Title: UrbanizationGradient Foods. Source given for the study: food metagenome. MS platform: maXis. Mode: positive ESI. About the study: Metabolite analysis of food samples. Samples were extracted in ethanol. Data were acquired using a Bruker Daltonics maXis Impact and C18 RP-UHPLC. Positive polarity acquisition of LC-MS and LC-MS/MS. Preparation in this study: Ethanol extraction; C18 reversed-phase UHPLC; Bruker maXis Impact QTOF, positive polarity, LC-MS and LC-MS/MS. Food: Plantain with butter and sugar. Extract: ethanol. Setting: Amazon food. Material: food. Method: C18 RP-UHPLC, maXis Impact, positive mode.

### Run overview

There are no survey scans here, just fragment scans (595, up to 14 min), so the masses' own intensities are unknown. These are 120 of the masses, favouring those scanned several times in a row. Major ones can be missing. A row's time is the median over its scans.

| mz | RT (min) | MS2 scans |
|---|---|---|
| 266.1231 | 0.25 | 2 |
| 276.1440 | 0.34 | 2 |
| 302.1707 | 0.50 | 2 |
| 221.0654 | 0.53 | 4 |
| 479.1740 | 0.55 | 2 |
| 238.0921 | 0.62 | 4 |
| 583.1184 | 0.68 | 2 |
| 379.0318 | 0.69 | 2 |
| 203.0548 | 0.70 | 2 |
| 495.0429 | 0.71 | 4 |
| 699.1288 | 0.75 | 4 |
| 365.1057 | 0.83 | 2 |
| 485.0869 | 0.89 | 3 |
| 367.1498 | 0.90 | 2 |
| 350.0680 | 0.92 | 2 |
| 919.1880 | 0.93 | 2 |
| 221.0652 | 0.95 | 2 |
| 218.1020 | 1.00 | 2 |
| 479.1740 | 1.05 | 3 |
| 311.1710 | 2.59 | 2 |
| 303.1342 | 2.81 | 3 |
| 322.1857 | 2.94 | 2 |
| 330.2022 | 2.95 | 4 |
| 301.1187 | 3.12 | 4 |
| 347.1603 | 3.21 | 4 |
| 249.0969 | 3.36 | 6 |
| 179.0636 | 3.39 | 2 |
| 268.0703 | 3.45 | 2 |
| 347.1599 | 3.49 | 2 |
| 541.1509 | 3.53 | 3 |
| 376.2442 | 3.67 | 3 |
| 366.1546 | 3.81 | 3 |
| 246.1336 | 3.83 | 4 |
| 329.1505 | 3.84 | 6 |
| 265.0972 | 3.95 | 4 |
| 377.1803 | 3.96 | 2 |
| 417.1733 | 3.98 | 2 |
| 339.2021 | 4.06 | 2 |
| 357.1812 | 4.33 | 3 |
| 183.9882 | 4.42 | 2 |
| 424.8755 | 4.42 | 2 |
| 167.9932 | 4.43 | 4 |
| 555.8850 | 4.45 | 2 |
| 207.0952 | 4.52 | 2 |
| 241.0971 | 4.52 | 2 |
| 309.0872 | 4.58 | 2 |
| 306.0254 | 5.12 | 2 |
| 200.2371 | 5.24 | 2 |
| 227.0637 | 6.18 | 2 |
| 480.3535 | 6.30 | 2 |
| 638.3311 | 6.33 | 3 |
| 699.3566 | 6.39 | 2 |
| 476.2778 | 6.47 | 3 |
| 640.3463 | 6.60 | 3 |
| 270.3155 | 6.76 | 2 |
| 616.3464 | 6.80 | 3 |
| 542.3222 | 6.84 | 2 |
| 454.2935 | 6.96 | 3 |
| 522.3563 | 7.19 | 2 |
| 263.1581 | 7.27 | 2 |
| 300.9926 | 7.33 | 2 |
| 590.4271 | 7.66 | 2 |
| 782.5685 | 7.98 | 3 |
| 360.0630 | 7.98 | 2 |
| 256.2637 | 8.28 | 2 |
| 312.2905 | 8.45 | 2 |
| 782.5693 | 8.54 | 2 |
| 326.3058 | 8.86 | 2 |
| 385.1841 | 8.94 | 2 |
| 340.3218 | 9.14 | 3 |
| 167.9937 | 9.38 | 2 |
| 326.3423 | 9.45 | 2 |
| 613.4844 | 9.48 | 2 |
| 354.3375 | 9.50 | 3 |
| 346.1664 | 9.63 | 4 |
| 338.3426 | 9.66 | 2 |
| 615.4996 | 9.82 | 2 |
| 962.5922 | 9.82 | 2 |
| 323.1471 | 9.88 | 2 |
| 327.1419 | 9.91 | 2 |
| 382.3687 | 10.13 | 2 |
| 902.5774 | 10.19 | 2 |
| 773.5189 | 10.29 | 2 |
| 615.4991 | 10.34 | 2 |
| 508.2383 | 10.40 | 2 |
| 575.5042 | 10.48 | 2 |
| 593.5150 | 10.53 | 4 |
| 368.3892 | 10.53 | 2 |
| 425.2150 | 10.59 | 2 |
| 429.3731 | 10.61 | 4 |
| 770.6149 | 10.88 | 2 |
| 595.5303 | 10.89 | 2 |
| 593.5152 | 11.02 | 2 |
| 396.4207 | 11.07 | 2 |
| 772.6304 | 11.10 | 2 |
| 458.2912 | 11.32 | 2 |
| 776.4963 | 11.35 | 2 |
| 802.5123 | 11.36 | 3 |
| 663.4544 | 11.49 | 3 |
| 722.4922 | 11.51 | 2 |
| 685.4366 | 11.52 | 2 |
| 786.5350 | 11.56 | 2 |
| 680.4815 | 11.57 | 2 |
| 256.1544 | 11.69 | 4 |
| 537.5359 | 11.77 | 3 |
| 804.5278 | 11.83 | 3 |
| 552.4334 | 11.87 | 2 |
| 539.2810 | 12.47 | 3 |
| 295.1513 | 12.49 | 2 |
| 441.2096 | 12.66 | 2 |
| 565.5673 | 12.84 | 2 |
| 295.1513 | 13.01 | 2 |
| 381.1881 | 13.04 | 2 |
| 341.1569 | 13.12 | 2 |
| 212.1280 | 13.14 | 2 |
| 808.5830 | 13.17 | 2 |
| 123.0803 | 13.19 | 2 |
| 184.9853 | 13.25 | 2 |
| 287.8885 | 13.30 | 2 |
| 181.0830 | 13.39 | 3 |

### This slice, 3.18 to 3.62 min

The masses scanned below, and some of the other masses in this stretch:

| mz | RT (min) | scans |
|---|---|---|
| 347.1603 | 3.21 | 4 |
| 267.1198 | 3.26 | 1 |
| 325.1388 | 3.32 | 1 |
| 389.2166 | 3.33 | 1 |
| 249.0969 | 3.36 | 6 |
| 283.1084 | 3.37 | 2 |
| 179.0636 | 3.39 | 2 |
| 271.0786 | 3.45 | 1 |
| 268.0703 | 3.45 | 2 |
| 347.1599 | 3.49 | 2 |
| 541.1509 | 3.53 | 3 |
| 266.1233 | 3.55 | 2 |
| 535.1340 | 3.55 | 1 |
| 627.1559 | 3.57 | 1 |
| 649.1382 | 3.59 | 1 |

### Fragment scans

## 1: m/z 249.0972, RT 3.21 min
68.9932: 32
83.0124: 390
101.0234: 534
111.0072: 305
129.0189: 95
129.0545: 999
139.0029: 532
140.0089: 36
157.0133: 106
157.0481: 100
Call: By mass alone: 129.0189 C5H5O4+, 101.0234 C4H5O3+, 83.0124 C4H3O2+. No formula scored well. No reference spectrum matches.

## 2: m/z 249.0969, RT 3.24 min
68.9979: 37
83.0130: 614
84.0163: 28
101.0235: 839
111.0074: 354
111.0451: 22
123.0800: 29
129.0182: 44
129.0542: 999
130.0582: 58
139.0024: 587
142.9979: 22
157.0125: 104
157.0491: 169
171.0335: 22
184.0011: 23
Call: Formula only (level 4): C10H16O7, [M+H]+.
Assigned peaks:
  83.0130 C4H3O2+ (loss of C6H14O5)
  101.0235 C4H5O3+ (loss of C6H12O4)
  111.0074 C5H3O3+
  129.0182 C5H5O4+ (loss of C5H12O3)
  129.0542 C6H9O3+ (loss of C4H8O4)
  157.0491 C7H9O4+ (loss of C3H8O3)

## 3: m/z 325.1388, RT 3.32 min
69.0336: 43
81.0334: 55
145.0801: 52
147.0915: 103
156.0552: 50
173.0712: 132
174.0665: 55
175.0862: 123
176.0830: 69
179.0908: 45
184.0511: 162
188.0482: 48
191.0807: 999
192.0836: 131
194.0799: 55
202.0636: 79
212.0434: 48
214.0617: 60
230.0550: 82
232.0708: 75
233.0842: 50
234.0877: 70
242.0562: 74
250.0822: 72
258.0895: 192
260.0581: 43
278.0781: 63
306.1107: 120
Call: Best ion formula, uncertain: C15H21N2O6+. The call may need more than this one scan.
Assigned peaks:
  69.0336 C4H5O+
  81.0334 C5H5O+
  147.0915 C9H11N2+ (loss of C6H10O6)
  173.0712 C10H9N2O+ (loss of C5H12O5)
  175.0862 C10H11N2O+ (loss of C5H10O5)
  179.0908 C7H15O5+ (loss of C8H6N2O)
  184.0511 C12H8O2+•
  191.0807 C10H11N2O2+ (loss of C5H10O4)
Structure candidates for C15H20N2O6 [M+H]+, most likely first:
  Quinoxalinedione + 2Methyl +, Cc1cc2[nH]c(=O)c(=O)n(CC(O)C(O)C(O)CO)c2cc1C 0.40
  something else 0.60

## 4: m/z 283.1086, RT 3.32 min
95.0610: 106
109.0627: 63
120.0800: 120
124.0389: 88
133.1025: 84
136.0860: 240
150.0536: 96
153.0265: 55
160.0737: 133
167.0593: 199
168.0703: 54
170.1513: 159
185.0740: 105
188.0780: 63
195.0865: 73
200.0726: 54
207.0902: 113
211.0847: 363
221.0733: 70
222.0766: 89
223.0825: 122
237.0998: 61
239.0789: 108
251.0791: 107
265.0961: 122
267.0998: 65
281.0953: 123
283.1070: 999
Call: Best ion formula, uncertain: C16H15N2O3+.

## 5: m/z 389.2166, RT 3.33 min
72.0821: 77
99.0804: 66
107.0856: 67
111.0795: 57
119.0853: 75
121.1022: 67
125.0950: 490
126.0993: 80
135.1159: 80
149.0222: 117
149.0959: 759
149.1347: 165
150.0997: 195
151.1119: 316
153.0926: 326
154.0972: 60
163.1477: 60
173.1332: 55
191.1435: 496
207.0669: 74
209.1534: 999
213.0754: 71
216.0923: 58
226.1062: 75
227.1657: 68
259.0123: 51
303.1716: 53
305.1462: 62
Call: Losses from the precursor: C6H12O6 to 209.1534. By mass alone: 173.1332 C13H17+, 163.1477 C12H19+, 151.1119 C10H15O+, 119.0853 C9H11+, 107.0856 C8H11+. No formula scored well. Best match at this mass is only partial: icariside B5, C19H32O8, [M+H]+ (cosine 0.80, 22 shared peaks).

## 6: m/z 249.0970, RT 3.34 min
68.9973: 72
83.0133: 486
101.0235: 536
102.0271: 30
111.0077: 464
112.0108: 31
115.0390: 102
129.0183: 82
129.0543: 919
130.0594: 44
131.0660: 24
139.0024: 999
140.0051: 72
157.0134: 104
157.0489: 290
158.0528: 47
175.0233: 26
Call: By mass alone: 115.0390 C5H7O3+, 101.0235 C4H5O3+, 83.0133 C4H3O2+. No formula scored well. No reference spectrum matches.

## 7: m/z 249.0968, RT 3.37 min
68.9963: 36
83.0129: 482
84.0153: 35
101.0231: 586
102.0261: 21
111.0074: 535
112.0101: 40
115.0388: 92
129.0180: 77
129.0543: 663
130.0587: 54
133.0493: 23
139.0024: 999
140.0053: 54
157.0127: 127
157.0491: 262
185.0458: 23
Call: C10H17O7+; most likely C10H16O7 as [M+H]+. No structure assigned.
Assigned peaks:
  83.0129 C4H3O2+ (loss of C6H14O5)
  101.0231 C4H5O3+ (loss of C6H12O4)
  111.0074 C5H3O3+
  115.0388 C5H7O3+ (loss of C5H10O4)
  129.0180 C5H5O4+ (loss of C5H12O3)
  129.0543 C6H9O3+ (loss of C4H8O4)
  157.0491 C7H9O4+ (loss of C3H8O3)
Structure candidates for C10H16O7 [M+H]+, most likely first:
  CCOC(=O)CC(O)(CC(=O)OCC)C(=O)O 0.15
  5-ethoxy-3-ethoxycarbonyl-3-hydroxy-5-oxopentanoic acid, CCOC(=O)CC(O)(CC(=O)O)C(=O)OCC 0.15
  something else 0.70

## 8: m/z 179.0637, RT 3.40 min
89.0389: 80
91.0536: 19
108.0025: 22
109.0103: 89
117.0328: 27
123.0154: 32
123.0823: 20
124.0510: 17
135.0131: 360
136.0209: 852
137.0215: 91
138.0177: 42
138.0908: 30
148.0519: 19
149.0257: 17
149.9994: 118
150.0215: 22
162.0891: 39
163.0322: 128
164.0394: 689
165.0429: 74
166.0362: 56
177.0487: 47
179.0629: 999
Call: [M+H]+ of C9H10N2S; best candidate, uncertain: N,N-dimethyl-1,3-benzothiazol-2-amine, CN(C)c1nc2ccccc2s1.
Assigned peaks:
  89.0389 C7H5+ (loss of C2H6N2S)
  109.0103 C6H5S+ (loss of C3H6N2)
  135.0131 C7H5NS+•
  136.0209 C7H6NS+ (loss of C2H5N)
  163.0322 C8H7N2S+ (loss of CH4)
  164.0394 C8H8N2S+•
  179.0629 C9H11N2S+ (precursor)
Structure candidates for C9H10N2S [M+H]+, most likely first:
  N,N-dimethyl-1,3-benzothiazol-2-amine, CN(C)c1nc2ccccc2s1 0.67
  something else 0.33

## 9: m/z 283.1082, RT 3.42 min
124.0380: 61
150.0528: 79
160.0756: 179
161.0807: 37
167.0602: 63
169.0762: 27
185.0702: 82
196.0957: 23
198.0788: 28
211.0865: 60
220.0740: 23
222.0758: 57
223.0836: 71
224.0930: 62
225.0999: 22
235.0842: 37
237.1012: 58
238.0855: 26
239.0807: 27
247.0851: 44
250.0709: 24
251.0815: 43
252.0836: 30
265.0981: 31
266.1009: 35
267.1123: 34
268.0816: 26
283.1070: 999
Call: The ion is C16H15N2O3+.

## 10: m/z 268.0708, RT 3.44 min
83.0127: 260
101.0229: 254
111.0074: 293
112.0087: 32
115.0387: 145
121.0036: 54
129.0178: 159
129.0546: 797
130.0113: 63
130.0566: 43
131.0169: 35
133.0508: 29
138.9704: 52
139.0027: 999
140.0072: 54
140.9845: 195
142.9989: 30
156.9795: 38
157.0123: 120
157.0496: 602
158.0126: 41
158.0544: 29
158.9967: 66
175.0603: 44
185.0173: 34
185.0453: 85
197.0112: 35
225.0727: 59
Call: By mass alone: 115.0387 C5H7O3+, 111.0074 C5H3O3+, 101.0229 C4H5O3+, 83.0127 C4H3O2+. No formula scored well. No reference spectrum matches.

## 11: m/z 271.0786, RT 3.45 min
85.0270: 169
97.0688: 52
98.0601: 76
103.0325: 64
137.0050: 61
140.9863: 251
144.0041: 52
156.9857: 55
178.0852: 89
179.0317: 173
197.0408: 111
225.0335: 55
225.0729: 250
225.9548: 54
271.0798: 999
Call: The ion is C10H16NaO7+. Another ion of the same compound would help confirm this.

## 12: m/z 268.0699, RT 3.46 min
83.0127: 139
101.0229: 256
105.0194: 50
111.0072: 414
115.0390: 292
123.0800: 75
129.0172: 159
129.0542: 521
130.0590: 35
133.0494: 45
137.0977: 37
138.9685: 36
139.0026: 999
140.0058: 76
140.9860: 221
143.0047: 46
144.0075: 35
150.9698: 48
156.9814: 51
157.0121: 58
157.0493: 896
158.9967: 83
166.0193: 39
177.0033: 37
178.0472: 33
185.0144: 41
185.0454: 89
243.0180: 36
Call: By mass alone: 115.0390 C5H7O3+, 111.0072 C5H3O3+, 101.0229 C4H5O3+, 83.0127 C4H3O2+. No formula scored well. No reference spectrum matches.

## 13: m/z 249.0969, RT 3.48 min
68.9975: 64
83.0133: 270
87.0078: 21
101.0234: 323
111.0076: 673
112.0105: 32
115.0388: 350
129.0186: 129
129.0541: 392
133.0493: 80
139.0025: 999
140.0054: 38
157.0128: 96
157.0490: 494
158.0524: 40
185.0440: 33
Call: C10H17O7+; most likely C10H16O7 as [M+H]+. No structure assigned.
Assigned peaks:
  68.9975 C3HO2+ (loss of C7H16O5)
  83.0133 C4H3O2+ (loss of C6H14O5)
  101.0234 C4H5O3+ (loss of C6H12O4)
  111.0076 C5H3O3+
  115.0388 C5H7O3+ (loss of C5H10O4)
  129.0186 C5H5O4+ (loss of C5H12O3)
  129.0541 C6H9O3+ (loss of C4H8O4)
  133.0493 C5H9O4+ (loss of C5H8O3)
  157.0490 C7H9O4+ (loss of C3H8O3)
Structure candidates for C10H16O7 [M+H]+, most likely first:
  CCOC(=O)CC(O)(CC(=O)OCC)C(=O)O 0.16
  5-ethoxy-3-ethoxycarbonyl-3-hydroxy-5-oxopentanoic acid, CCOC(=O)CC(O)(CC(=O)O)C(=O)OCC 0.15
  something else 0.69

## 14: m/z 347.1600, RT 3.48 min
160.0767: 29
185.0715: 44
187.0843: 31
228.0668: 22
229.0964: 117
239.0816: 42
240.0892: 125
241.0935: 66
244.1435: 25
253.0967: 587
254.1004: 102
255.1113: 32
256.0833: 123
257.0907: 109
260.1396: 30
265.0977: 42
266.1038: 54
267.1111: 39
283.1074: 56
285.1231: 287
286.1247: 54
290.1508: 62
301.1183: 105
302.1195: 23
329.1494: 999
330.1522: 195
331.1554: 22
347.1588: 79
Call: C18H23N2O5+; most likely C18H22N2O5 as [M+H]+. No structure assigned.
Assigned peaks:
  185.0715 C11H9N2O+ (loss of C7H14O4)
  229.0964 C13H13N2O2+ (loss of C5H10O3)
  240.0892 C14H12N2O2+•
  253.0967 C15H13N2O2+
  256.0833 C14H12N2O3+•
  257.0907 C14H13N2O3+ (loss of C4H10O2)
  265.0977 C16H13N2O2+
  266.1038 C13H16NO5+ (loss of C5H7N)
  283.1074 C16H15N2O3+
  285.1231 C16H17N2O3+ (loss of C2H6O2)
  301.1183 C16H17N2O4+ (loss of C2H6O)
  329.1494 C18H21N2O4+ (loss of H2O)
  347.1588 C18H23N2O5+ (precursor)

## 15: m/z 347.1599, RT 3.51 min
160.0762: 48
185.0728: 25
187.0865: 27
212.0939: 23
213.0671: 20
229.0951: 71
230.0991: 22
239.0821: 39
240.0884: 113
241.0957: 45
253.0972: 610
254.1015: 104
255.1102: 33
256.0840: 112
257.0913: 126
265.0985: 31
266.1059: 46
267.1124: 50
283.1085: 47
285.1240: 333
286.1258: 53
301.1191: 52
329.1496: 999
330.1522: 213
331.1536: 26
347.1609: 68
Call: C18H23N2O5+; most likely C18H22N2O5 as [M+H]+. No structure assigned.
Assigned peaks:
  160.0762 C10H10NO+ (loss of C8H13NO4)
  240.0884 C14H12N2O2+•
  253.0972 C15H13N2O2+
  256.0840 C14H12N2O3+•
  257.0913 C14H13N2O3+ (loss of C4H10O2)
  267.1124 C16H15N2O2+
  283.1085 C16H15N2O3+
  285.1240 C16H17N2O3+ (loss of C2H6O2)
  301.1191 C16H17N2O4+ (loss of C2H6O)
  329.1496 C18H21N2O4+ (loss of H2O)
  347.1609 C18H23N2O5+ (precursor)

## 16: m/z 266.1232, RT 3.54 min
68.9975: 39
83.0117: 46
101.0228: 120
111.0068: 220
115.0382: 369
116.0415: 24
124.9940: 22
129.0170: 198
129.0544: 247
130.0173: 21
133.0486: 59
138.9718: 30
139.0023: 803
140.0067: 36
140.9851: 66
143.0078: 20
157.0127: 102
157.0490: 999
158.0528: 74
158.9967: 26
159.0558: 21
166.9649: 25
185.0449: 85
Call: C10H20NO7+; most likely C10H16O7 as [M+NH4]+. No structure assigned. Class: Carboxylic acids and derivatives.
Assigned peaks:
  101.0228 C4H5O3+ (loss of C6H15NO4)
  111.0068 C5H3O3+
  115.0382 C5H7O3+ (loss of C5H13NO4)
  129.0544 C6H9O3+ (loss of C4H11NO4)
  133.0486 C5H9O4+ (loss of C5H11NO3)
  157.0490 C7H9O4+
  185.0449 C8H9O5+
Structure candidates for C10H16O7 [M+NH4]+, most likely first:
  5-ethoxy-3-ethoxycarbonyl-3-hydroxy-5-oxopentanoic acid, CCOC(=O)CC(O)(CC(=O)O)C(=O)OCC 0.28
  CCOC(=O)CC(O)(CC(=O)OCC)C(=O)O 0.11
  2-ethoxy-2-(2-ethoxy-2-oxoethyl)butanedioic acid, CCOC(=O)CC(CC(=O)O)(OCC)C(=O)O 0.04
  3-ethoxycarbonyl-3,5-dimethoxy-5-oxopentanoic acid, CCOC(=O)C(CC(=O)O)(CC(=O)OC)OC 0.03
  something else 0.54

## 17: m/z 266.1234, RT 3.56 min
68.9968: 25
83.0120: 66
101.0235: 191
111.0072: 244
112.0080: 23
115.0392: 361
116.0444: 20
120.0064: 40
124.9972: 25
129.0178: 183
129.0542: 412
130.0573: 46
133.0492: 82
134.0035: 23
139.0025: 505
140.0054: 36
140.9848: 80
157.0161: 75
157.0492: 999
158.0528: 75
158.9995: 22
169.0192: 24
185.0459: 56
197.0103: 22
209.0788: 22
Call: C10H20NO7+; most likely C10H16O7 as [M+NH4]+. No structure assigned. Class: Carboxylic acids and derivatives.
Assigned peaks:
  83.0120 C4H3O2+
  101.0235 C4H5O3+ (loss of C6H15NO4)
  111.0072 C5H3O3+
  115.0392 C5H7O3+ (loss of C5H13NO4)
  129.0178 C5H5O4+
  129.0542 C6H9O3+ (loss of C4H11NO4)
  133.0492 C5H9O4+ (loss of C5H11NO3)
  157.0492 C7H9O4+
Structure candidates for C10H16O7 [M+NH4]+, most likely first:
  5-ethoxy-3-ethoxycarbonyl-3-hydroxy-5-oxopentanoic acid, CCOC(=O)CC(O)(CC(=O)O)C(=O)OCC 0.28
  CCOC(=O)CC(O)(CC(=O)OCC)C(=O)O 0.11
  2-ethoxy-2-(2-ethoxy-2-oxoethyl)butanedioic acid, CCOC(=O)CC(CC(=O)O)(OCC)C(=O)O 0.04
  3-ethoxycarbonyl-3,5-dimethoxy-5-oxopentanoic acid, CCOC(=O)C(CC(=O)O)(CC(=O)OC)OC 0.03
  something else 0.54

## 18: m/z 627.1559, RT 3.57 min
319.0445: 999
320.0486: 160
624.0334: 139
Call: The ion is C27H31O17+. Class: Flavonoids.
Assigned peaks:
  319.0445 C15H11O8+

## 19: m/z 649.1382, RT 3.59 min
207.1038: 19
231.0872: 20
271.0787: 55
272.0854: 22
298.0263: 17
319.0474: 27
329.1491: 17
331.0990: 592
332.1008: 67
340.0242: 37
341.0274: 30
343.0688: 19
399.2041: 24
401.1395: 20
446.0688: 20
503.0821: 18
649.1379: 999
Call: [M+Na]+ of C27H30O17; probably myricetin-3-rutinoside, CC1OC(OCC2OC(Oc3c(-c4cc(O)c(O)c(O)c4)oc4cc(O)cc(O)c4c3=O)C(O)C(O)C2O)C(O)C(O)C1O or a near isomer. Class: Flavonoids.
Assigned peaks:
  271.0787 C10H16NaO7+
  331.0990 C12H20NaO9+
  649.1379 C27H30NaO17+ (precursor)
Structure candidates for C27H30O17 [M+Na]+, most likely first:
  myricetin-3-rutinoside, CC1OC(OCC2OC(Oc3c(-c4cc(O)c(O)c(O)c4)oc4cc(O)cc(O)c4c3=O)C(O)C(O)C2O)C(O)C(O)C1O 0.16
  something else 0.84

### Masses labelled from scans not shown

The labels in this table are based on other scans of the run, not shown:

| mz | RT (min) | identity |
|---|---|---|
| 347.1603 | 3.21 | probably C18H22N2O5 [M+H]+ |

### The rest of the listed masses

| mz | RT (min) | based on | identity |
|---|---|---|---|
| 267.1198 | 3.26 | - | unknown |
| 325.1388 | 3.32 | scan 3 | tentatively C15H21N2O6+ |
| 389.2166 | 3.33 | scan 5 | unknown |
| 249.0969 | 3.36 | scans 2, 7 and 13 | probably C10H16O7 [M+H]+ |
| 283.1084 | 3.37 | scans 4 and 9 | tentatively C16H15N2O3+ |
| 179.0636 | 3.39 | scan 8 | tentatively N,N-dimethyl-1,3-benzothiazol-2-amine, C9H10N2S [M+H]+, usually a lab contaminant |
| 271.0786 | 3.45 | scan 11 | probably C10H16NaO7+ |
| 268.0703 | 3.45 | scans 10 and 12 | unknown |
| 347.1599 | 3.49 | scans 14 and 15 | probably C18H22N2O5 [M+H]+ |
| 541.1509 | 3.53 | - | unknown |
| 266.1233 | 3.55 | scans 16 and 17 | probably C10H16O7 [M+NH4]+ |
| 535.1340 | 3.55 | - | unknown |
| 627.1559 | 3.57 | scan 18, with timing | probably [M+H]+ of the molecule that gives 649.1382 (likely myricetin-3-rutinoside or an isomer) |
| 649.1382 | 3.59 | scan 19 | likely myricetin-3-rutinoside or an isomer, C27H30O17 [M+Na]+ |

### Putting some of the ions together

- At 3.59 min, 2 masses probably come from one molecule, likely myricetin-3-rutinoside or an isomer (C27H30O17): 649.1382 [M+Na]+ and 627.1559 [M+H]+.